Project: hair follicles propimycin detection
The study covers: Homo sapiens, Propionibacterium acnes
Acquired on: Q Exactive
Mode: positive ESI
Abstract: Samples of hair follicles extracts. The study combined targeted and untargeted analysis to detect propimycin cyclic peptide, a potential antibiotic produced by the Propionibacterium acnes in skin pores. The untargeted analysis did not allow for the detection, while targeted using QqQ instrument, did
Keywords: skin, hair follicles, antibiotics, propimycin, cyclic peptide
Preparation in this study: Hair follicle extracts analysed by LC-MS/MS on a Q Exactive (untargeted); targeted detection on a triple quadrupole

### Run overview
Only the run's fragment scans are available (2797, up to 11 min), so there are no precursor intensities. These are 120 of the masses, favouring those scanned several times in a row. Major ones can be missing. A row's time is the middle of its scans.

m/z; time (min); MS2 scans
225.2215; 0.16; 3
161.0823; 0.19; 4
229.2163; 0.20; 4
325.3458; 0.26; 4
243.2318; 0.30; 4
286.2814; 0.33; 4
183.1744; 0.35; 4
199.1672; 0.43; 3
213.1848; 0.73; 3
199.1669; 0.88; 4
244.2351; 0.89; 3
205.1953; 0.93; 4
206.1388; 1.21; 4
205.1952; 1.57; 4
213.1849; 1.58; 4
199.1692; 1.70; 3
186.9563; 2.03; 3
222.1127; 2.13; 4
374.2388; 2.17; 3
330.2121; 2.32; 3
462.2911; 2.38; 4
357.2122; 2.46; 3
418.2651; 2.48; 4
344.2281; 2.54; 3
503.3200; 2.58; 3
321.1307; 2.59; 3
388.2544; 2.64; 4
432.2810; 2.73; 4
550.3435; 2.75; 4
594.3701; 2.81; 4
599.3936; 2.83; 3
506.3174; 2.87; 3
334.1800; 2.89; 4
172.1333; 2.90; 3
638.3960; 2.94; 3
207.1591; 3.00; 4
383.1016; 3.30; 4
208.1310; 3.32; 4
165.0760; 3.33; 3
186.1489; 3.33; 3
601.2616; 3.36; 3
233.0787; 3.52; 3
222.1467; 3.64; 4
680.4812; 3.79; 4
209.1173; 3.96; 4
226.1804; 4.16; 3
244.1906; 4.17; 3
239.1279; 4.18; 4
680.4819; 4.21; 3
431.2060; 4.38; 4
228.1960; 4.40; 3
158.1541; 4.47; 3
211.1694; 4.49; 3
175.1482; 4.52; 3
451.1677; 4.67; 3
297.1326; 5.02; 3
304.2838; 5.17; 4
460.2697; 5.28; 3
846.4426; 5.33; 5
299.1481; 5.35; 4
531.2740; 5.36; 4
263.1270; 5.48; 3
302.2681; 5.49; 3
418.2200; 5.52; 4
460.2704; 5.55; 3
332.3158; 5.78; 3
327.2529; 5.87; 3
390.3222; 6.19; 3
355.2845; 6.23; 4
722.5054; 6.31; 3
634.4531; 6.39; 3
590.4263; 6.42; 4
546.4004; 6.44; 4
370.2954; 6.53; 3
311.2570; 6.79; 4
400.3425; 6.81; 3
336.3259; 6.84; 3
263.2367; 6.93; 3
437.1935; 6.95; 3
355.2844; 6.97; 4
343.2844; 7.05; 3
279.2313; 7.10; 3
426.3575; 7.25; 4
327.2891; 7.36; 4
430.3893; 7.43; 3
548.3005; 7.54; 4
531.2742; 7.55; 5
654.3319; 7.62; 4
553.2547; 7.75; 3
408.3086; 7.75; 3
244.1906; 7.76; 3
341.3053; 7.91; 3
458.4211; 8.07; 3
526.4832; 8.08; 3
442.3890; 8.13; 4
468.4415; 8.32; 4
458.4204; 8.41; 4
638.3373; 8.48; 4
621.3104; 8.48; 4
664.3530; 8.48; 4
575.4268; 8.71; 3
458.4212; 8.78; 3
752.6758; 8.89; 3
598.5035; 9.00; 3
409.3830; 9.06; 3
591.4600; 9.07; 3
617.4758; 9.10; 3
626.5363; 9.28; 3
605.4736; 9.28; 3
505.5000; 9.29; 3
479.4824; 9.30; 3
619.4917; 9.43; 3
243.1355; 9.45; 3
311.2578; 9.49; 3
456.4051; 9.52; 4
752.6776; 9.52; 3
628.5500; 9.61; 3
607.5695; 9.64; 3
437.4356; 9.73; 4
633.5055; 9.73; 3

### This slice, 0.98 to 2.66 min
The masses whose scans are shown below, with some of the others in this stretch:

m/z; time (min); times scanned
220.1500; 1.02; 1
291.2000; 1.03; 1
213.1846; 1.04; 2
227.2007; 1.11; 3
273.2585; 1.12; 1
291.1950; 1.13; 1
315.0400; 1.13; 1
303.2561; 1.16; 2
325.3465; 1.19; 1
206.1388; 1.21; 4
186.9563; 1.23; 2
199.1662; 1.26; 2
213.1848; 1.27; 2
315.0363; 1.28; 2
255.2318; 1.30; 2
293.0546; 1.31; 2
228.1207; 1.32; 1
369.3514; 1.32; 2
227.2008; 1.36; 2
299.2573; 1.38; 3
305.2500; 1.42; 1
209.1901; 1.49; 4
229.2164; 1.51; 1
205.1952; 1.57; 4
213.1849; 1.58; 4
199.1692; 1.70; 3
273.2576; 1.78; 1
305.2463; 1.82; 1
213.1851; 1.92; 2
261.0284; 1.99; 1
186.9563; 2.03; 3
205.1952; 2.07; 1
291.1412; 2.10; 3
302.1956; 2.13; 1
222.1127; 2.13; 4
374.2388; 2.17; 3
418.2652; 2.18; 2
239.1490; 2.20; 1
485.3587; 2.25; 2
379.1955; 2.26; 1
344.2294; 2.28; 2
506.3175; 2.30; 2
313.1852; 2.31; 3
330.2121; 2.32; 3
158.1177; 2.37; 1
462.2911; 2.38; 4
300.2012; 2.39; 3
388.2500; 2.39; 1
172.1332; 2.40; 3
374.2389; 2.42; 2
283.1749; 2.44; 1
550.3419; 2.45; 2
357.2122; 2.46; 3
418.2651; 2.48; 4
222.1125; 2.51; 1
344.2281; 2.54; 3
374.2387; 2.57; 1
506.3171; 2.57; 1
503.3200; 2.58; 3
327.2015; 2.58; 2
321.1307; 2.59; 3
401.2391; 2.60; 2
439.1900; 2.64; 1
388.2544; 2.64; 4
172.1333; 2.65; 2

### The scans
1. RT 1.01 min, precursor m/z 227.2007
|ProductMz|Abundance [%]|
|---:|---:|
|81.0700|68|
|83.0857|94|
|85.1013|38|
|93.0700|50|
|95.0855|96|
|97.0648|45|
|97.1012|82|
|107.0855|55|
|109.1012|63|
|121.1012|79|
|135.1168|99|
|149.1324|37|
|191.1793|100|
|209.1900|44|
Ion C14H27O2+, likely [M+H]+ of C14H26O2; structure open.
Peak assignments: 81.0700 C6H9+; 83.0857 C6H11+; 85.1013 C6H13+; 93.0700 C7H9+; 95.0855 C7H11+; 97.0648 C6H9O+; 97.1012 C7H13+; 107.0855 C8H11+; 109.1012 C8H13+; 149.1324 C11H17+; 191.1793 C14H23+ (2 H2O lost); 209.1900 C14H25O+ (H2O lost)
Chance of each structure: delta-Tetradecalactone, CCCCCCCCCC1CCCC(=O)O1 as [M+H]+ 23%; gamma-Tetradecalactone, CCCCCCCCCCC1CCC(=O)O1 as [M+H]+ 7%; hydroxytetradecanoate, CCCCCCCCCCCC(O)CC(=O)O as [M+H-H2O]+ 6%; other 64%

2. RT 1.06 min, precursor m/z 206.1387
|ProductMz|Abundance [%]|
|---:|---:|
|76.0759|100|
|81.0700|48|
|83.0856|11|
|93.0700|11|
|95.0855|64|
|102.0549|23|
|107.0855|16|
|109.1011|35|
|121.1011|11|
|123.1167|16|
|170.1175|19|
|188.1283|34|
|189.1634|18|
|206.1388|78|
Ion formula C9H20NO4+; adduct and structure open.
Peak assignments: 76.0759 C3H10NO+; 81.0700 C6H9+; 83.0856 C6H11+; 93.0700 C7H9+; 95.0855 C7H11+; 102.0549 C4H8NO2+; 107.0855 C8H11+; 109.1011 C8H13+; 170.1175 C9H16NO2+ (2 H2O lost); 188.1283 C9H18NO3+ (H2O lost); 206.1388 C9H20NO4+ (precursor)

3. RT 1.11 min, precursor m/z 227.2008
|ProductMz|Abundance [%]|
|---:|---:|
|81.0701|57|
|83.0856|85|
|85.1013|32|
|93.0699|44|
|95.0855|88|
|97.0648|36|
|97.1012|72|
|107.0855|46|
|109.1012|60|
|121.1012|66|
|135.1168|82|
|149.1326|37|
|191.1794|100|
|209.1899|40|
Ion C14H27O2+, likely [M+H]+ of C14H26O2; structure open.
Peak assignments: 81.0701 C6H9+; 83.0856 C6H11+; 85.1013 C6H13+; 93.0699 C7H9+; 95.0855 C7H11+; 97.0648 C6H9O+; 97.1012 C7H13+; 107.0855 C8H11+; 109.1012 C8H13+; 149.1326 C11H17+; 191.1794 C14H23+ (2 H2O lost); 209.1899 C14H25O+ (H2O lost)
Chance of each structure: delta-Tetradecalactone, CCCCCCCCCC1CCCC(=O)O1 as [M+H]+ 23%; gamma-Tetradecalactone, CCCCCCCCCCC1CCC(=O)O1 as [M+H]+ 7%; hydroxytetradecanoate, CCCCCCCCCCCC(O)CC(=O)O as [M+H-H2O]+ 6%; other 64%

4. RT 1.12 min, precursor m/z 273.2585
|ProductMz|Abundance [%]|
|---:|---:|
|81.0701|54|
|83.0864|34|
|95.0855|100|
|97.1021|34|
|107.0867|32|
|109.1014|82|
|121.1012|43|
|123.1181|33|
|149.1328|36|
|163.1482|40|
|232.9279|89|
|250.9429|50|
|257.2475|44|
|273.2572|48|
By mass alone: 163.1482 C12H19+, 149.1328 C11H17+, 109.1014 C8H13+, 97.1021 C7H13+, 95.0855 C7H11+, 83.0864 C6H11+, 81.0701 C6H9+.

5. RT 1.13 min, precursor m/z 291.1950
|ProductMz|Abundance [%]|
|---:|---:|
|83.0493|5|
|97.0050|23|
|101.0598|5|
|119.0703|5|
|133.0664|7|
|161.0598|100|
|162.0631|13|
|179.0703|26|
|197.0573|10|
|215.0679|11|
Tentative composition C18H27O3+. The call may need more than this one scan.
Peak assignments: 83.0493 C5H7O+; 101.0598 C5H9O2+; 119.0703 C5H11O3+; 161.0598 C10H9O2+; 179.0703 C10H11O3+

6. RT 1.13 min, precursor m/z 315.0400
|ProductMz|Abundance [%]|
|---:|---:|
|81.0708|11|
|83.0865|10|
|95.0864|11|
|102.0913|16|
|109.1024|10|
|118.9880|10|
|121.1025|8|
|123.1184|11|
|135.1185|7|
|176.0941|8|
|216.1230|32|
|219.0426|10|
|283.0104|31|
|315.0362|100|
By mass alone: 95.0864 C7H11+, 81.0708 C6H9+.

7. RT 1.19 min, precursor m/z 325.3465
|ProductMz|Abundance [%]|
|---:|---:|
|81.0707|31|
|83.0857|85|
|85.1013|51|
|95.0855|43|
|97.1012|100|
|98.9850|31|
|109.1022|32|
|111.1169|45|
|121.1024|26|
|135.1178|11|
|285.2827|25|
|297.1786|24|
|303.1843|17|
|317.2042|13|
Tentatively the lipid FOH 22:1 (C22H44O, [M+H]+).
Peak assignments: 81.0707 C6H9+; 83.0857 C6H11+; 85.1013 C6H13+; 95.0855 C7H11+; 97.1012 C7H13+; 111.1169 C8H15+

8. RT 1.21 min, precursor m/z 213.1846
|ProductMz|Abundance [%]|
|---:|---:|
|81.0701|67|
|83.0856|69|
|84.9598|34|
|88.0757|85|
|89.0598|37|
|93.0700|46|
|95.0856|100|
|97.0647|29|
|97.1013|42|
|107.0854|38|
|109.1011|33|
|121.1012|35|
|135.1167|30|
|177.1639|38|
Ion C13H25O2+, likely [M+H]+ of C13H24O2; structure open.
Peak assignments: 81.0701 C6H9+; 83.0856 C6H11+; 93.0700 C7H9+; 95.0856 C7H11+; 97.0647 C6H9O+; 97.1013 C7H13+; 107.0854 C8H11+; 109.1011 C8H13+; 177.1639 C13H21+ (2 H2O lost)

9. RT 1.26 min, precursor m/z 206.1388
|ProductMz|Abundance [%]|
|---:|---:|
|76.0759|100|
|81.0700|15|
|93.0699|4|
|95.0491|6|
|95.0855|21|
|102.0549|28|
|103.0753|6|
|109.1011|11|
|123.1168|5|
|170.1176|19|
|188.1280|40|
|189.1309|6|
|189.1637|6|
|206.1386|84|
C9H19NO4, [M+H]+: Dexpanthenol or an isomer (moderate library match). C(CO)CNC(=O)C(O)C(C)(C)CO.
Peak assignments: 76.0759 C3H10NO+; 95.0491 C6H7O+; 102.0549 C4H8NO2+; 103.0753 C5H11O2+; 170.1176 C9H16NO2+ (2 H2O lost); 188.1280 C9H18NO3+ (H2O lost); 206.1386 C9H20NO4+ (precursor)

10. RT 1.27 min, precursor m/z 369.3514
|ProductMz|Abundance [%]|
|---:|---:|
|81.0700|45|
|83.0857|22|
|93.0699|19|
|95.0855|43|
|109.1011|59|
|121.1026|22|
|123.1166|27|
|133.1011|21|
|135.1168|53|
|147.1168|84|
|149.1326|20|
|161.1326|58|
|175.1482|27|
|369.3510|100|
Ion formula C27H45+; adduct and structure open.
Peak assignments: 81.0700 C6H9+; 83.0857 C6H11+; 93.0699 C7H9+; 95.0855 C7H11+; 109.1011 C8H13+; 133.1011 C10H13+; 147.1168 C11H15+; 149.1326 C11H17+; 161.1326 C12H17+; 175.1482 C13H19+; 369.3510 C27H45+ (precursor)

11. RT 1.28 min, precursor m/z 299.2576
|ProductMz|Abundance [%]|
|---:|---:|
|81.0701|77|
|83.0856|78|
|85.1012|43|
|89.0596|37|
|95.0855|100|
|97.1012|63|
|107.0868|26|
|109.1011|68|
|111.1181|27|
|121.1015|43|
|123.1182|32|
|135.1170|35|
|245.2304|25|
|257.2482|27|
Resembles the [M+H]+ spectrum of Lactobacillic acid (CCCCCCC1CC1CCCCCCCCCC(=O)O, m/z 297.2788); the precursor differs by +O -CH2. That gives C18H34O3 ([M+H]+). Treat the relationship as a lead only.
Peak assignments: 81.0701 C6H9+; 83.0856 C6H11+; 85.1012 C6H13+; 95.0855 C7H11+; 97.1012 C7H13+; 109.1011 C8H13+

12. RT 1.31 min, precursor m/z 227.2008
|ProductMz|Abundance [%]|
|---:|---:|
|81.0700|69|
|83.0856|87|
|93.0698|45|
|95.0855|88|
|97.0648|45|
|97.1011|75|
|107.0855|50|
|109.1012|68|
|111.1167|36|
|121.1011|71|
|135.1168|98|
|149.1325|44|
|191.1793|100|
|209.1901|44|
Ion C14H27O2+, likely [M+H]+ of C14H26O2; structure open.
Peak assignments: 81.0700 C6H9+; 83.0856 C6H11+; 93.0698 C7H9+; 95.0855 C7H11+; 97.0648 C6H9O+; 97.1011 C7H13+; 107.0855 C8H11+; 109.1012 C8H13+; 111.1167 C8H15+; 149.1325 C11H17+; 191.1793 C14H23+ (2 H2O lost); 209.1901 C14H25O+ (H2O lost)
Chance of each structure: delta-Tetradecalactone, CCCCCCCCCC1CCCC(=O)O1 as [M+H]+ 23%; gamma-Tetradecalactone, CCCCCCCCCCC1CCC(=O)O1 as [M+H]+ 7%; hydroxytetradecanoate, CCCCCCCCCCCC(O)CC(=O)O as [M+H-H2O]+ 6%; other 64%

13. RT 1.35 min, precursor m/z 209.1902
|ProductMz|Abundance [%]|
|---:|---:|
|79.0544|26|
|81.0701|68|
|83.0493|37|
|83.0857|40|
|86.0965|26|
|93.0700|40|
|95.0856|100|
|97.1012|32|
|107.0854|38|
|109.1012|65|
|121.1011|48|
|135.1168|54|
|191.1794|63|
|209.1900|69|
Formula only (level 4): ion C14H25O+; adduct uncertain.
Peak assignments: 79.0544 C6H7+; 81.0701 C6H9+; 83.0493 C5H7O+; 83.0857 C6H11+; 93.0700 C7H9+; 95.0856 C7H11+; 97.1012 C7H13+; 107.0854 C8H11+; 109.1012 C8H13+; 191.1794 C14H23+ (H2O lost); 209.1900 C14H25O+ (precursor)

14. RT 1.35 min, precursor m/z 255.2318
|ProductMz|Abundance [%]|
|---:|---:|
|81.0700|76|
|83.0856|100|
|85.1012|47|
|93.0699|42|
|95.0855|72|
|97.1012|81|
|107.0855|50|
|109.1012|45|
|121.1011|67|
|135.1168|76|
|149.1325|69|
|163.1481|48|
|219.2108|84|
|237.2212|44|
Ion formula C16H31O2+; adduct and structure open. Likely class: Fatty Acyls.
Peak assignments: 81.0700 C6H9+; 83.0856 C6H11+; 85.1012 C6H13+; 93.0699 C7H9+; 95.0855 C7H11+; 97.1012 C7H13+; 107.0855 C8H11+; 109.1012 C8H13+; 219.2108 C16H27+ (2 H2O lost); 237.2212 C16H29O+ (H2O lost)

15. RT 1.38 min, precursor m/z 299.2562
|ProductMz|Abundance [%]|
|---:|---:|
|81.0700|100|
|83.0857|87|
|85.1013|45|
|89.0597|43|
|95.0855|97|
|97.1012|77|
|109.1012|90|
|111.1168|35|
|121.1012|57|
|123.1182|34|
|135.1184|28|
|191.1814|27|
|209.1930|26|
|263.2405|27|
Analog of Lactobacillic acid (CCCCCCC1CC1CCCCCCCCCC(=O)O); mass difference +1.9793, +O -CH2. So [M+H]+ of C18H34O3. The formula is firmer than the structure.
Peak assignments: 81.0700 C6H9+; 83.0857 C6H11+; 85.1013 C6H13+; 95.0855 C7H11+; 97.1012 C7H13+; 109.1012 C8H13+; 111.1168 C8H15+

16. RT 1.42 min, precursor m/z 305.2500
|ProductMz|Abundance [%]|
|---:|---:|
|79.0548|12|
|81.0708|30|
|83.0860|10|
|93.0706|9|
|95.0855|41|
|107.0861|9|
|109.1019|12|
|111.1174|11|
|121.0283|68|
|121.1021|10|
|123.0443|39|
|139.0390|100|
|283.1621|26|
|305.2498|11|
By mass alone: 111.1174 C8H15+, 109.1019 C8H13+, 107.0861 C8H11+, 95.0855 C7H11+, 93.0706 C7H9+, 83.0860 C6H11+, 81.0708 C6H9+, 79.0548 C6H7+.

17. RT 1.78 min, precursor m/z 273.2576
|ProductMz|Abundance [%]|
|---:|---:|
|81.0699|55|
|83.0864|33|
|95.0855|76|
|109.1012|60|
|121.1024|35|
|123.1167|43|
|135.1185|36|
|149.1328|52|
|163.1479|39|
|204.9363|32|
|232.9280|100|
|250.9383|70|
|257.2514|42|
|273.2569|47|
Ion formula C20H33+; adduct and structure open.

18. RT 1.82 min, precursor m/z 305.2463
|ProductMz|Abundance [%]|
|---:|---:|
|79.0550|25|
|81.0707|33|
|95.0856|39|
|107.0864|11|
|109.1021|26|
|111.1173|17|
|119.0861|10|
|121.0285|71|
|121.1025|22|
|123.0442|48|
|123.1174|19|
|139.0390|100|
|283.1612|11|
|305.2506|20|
Ion formula C18H34NaO2+; adduct and structure open. Another ion of the same compound would help confirm this.

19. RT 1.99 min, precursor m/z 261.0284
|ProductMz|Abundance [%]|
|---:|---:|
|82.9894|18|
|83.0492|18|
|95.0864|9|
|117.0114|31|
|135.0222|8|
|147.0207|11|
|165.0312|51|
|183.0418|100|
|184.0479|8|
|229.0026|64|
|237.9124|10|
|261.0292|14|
Reads as calcium adduct ion (CaC8H13O7+).

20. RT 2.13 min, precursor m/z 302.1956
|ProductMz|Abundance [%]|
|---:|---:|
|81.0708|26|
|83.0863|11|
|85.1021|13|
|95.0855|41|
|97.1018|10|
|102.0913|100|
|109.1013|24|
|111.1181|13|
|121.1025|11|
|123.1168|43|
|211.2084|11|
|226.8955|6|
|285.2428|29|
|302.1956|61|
Ion formula C15H28NO5+; adduct and structure open.
Peak assignments: 81.0708 C6H9+; 83.0863 C6H11+; 85.1021 C6H13+; 95.0855 C7H11+; 97.1018 C7H13+; 102.0913 C5H12NO+; 109.1013 C8H13+; 302.1956 C15H28NO5+ (precursor)

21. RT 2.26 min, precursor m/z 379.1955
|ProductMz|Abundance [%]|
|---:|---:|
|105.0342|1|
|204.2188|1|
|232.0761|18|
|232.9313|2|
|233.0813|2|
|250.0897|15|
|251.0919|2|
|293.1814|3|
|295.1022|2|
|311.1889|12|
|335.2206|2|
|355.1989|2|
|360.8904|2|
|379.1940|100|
Tentative composition C15H32NaO9+. Another ion of the same compound would help confirm this.

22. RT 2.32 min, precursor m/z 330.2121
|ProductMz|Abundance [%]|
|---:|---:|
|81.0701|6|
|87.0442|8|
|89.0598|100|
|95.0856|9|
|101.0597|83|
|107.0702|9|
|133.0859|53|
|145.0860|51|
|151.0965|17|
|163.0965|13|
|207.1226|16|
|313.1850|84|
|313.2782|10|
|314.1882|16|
Ion C13H32NO8+, likely [M+NH4]+ of C13H28O8; structure open.
Peak assignments: 81.0701 C6H9+; 87.0442 C4H7O2+; 89.0598 C4H9O2+; 95.0856 C7H11+; 101.0597 C5H9O2+; 107.0702 C4H11O3+; 133.0859 C6H13O3+; 145.0860 C7H13O3+; 151.0965 C6H15O4+; 163.0965 C7H15O4+; 313.1850 C13H29O8+ (NH3 lost)
Chance of each structure for C13H28O8 [M+NH4]+: OCCOCCOCCOCC(O)COCCOCCO (in silico) 15%; pentaerythritol ethoxylate (3/4 EO/OH), OCCOCC(COCCO)(COCCO)COCCO 4%; other 81%

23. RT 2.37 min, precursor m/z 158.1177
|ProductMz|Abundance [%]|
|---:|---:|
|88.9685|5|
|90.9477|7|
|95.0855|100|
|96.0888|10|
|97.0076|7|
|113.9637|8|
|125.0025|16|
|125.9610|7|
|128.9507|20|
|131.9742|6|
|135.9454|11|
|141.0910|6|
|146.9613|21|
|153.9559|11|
Ion C8H16NO2+, likely [M+NH4]+ of C8H12O2; structure open.
Peak assignments: 95.0855 C7H11+ (CH5NO2 lost); 141.0910 C8H13O2+ (NH3 lost)

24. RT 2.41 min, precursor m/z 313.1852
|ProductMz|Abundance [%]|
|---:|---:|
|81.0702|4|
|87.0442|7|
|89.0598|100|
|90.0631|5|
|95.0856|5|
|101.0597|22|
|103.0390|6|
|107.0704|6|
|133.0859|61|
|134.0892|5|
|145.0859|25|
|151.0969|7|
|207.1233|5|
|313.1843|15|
Comes out with scan 22, and the two masses fit one molecule, C13H28O8, as [M+NH4]+ there and [M+H]+ here. That would make the ion C13H29O8+.
Peak assignments: 81.0702 C6H9+; 87.0442 C4H7O2+; 89.0598 C4H9O2+; 95.0856 C7H11+; 101.0597 C5H9O2+; 103.0390 C4H7O3+; 107.0704 C4H11O3+; 133.0859 C6H13O3+; 145.0859 C7H13O3+; 151.0969 C6H15O4+; 207.1233 C9H19O5+; 313.1843 C13H29O8+ (precursor)

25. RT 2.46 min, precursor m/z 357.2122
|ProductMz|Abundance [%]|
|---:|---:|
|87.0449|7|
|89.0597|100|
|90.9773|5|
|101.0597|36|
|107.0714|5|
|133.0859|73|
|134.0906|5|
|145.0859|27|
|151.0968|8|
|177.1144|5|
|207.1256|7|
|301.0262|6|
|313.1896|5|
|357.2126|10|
Ion C15H33O9+, likely [M+H]+ of C15H32O9; structure open.
Peak assignments: 87.0449 C4H7O2+; 89.0597 C4H9O2+; 101.0597 C5H9O2+; 133.0859 C6H13O3+; 145.0859 C7H13O3+; 151.0968 C6H15O4+; 357.2126 C15H33O9+ (precursor)
Chance of each structure for C15H32O9 [M+H]+: 1,3-bis[2-[2-(2-hydroxyethoxy)ethoxy]ethoxy]propan-2-ol, OCCOCCOCCOCC(O)COCCOCCOCCO 10%; OCCOCCOCCOCCOCC(O)COCCOCCO (in silico) 7%; other 83%

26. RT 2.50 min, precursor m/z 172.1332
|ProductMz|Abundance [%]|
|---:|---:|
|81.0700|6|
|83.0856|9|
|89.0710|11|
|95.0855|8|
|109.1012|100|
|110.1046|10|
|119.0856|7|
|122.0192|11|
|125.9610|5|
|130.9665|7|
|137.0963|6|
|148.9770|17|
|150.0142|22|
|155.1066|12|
Ion C9H18NO2+, likely [M+NH4]+ of C9H14O2; structure open.
Peak assignments: 81.0700 C6H9+ (C3H9NO2 lost); 83.0856 C6H11+ (C3H7NO2 lost); 95.0855 C7H11+ (C2H7NO2 lost); 109.1012 C8H13+ (CH5NO2 lost); 119.0856 C9H11+ (2 H2O + NH3 lost); 137.0963 C9H13O+ (H2O + NH3 lost); 155.1066 C9H15O2+ (NH3 lost)

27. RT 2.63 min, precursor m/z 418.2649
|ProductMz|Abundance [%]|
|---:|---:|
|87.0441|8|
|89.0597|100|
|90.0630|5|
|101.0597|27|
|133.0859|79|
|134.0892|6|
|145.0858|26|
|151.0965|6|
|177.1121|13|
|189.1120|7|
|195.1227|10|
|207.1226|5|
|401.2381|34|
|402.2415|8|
Ion C17H40NO10+, likely [M+NH4]+ of C17H36O10; structure open.
Peak assignments: 87.0441 C4H7O2+; 89.0597 C4H9O2+; 101.0597 C5H9O2+; 133.0859 C6H13O3+; 145.0858 C7H13O3+; 151.0965 C6H15O4+; 177.1121 C8H17O4+; 189.1120 C9H17O4+; 195.1227 C8H19O5+; 207.1226 C9H19O5+; 401.2381 C17H37O10+ (NH3 lost)
Chance of each structure for C17H36O10 [M+NH4]+: OCCOCCOCCOCCOCCOCC(O)COCCOCCO (in silico) 8%; OCCOCCOCCOCCOCC(O)COCCOCCOCCO (in silico) 7%; other 85%

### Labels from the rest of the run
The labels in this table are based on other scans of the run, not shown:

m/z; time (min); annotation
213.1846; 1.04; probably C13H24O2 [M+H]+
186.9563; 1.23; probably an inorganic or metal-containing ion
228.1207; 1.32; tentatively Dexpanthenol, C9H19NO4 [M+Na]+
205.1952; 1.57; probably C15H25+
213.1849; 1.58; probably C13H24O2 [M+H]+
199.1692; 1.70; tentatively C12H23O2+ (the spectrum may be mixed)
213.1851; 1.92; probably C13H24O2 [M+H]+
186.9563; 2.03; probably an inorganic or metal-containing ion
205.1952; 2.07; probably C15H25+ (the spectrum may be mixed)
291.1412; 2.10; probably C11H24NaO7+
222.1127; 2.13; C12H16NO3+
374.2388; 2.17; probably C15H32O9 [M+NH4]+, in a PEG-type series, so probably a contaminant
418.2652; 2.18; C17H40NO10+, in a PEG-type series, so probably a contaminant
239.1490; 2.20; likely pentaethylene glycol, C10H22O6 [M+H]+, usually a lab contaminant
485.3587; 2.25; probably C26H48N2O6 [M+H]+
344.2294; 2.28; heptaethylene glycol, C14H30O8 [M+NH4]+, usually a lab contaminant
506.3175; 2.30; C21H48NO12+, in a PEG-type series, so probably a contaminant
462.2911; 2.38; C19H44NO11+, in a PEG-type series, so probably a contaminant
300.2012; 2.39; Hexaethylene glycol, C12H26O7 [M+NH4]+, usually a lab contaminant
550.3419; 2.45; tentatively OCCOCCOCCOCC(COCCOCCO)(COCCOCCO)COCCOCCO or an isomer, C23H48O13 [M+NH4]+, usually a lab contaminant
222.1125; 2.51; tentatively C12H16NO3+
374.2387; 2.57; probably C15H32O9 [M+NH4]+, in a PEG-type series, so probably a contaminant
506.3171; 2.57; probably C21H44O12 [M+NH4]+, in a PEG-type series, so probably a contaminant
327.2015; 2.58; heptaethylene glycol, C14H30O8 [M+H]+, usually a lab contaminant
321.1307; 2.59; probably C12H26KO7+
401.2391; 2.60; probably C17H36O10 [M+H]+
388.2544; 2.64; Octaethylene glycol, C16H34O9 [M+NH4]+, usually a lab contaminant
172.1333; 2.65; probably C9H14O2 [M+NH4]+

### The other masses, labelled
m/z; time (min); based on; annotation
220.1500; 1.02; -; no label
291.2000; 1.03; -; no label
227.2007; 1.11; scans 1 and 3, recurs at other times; probably C14H26O2 [M+H]+ (perhaps background, or a peak's tail)
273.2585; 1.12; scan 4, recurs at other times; no label (perhaps background, or a peak's tail)
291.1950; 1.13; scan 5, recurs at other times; tentatively C18H27O3+ (perhaps background, or a peak's tail)
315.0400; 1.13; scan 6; no label
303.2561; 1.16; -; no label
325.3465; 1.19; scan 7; tentatively FOH 22:1, C22H44O [M+H]+
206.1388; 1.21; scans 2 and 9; tentatively Dexpanthenol or an isomer, C9H19NO4 [M+H]+
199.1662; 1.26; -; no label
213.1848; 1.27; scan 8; probably C13H24O2 [M+H]+
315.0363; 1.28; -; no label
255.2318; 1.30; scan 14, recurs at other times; C16H31O2+ (perhaps background, or a peak's tail)
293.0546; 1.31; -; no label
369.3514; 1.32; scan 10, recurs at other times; C27H45+ (perhaps background, or a peak's tail)
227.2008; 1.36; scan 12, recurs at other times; probably C14H26O2 [M+H]+ (perhaps background, or a peak's tail)
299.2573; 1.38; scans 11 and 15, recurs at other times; probably C18H34O3 [M+H]+ (perhaps background, or a peak's tail)
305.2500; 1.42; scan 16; no label
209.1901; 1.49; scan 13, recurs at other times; C14H25O+ (perhaps background, or a peak's tail)
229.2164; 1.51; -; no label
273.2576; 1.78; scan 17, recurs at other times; probably C20H33+ (perhaps background, or a peak's tail)
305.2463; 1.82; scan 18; probably C18H34NaO2+
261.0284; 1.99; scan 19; probably a calcium adduct ion
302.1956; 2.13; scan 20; C15H28NO5+
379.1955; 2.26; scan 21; tentatively C15H32NaO9+
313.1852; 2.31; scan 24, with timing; probably [M+H]+ of the molecule that gives 330.2121 (C13H28O8), in a PEG-type series, so probably a contaminant
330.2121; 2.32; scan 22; probably C13H28O8 [M+NH4]+, in a PEG-type series, so probably a contaminant
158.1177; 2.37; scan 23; probably C8H12O2 [M+NH4]+
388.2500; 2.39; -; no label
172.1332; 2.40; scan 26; probably C9H14O2 [M+NH4]+
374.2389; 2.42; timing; probably [M+NH4]+ of the molecule that gives 357.2122 (C15H32O9)
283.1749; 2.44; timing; probably [M+H]+ of the molecule that gives 300.2012 (Hexaethylene glycol), usually a lab contaminant
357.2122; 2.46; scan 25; probably C15H32O9 [M+H]+
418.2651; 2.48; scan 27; probably C17H36O10 [M+NH4]+, in a PEG-type series, so probably a contaminant
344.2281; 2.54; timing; probably [M+NH4]+ of the molecule that gives 327.2015 (heptaethylene glycol), usually a lab contaminant
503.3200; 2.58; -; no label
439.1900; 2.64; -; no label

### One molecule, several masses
- At 2.32 min, 2 masses probably come from one molecule, C13H28O8, in a PEG-type series, so probably a contaminant: 330.2121 [M+NH4]+ and 313.1852 [M+H]+.
- At 2.39 min, 2 masses probably come from one molecule, Hexaethylene glycol (C12H26O7), usually a lab contaminant: 300.2012 [M+NH4]+ and 283.1749 [M+H]+.
- At 2.46 min, 2 masses probably come from one molecule, C15H32O9: 357.2122 [M+H]+ and 374.2389 [M+NH4]+.
- At 2.58 min, 2 masses probably come from one molecule, heptaethylene glycol (C14H30O8), usually a lab contaminant: 327.2015 [M+H]+ and 344.2281 [M+NH4]+.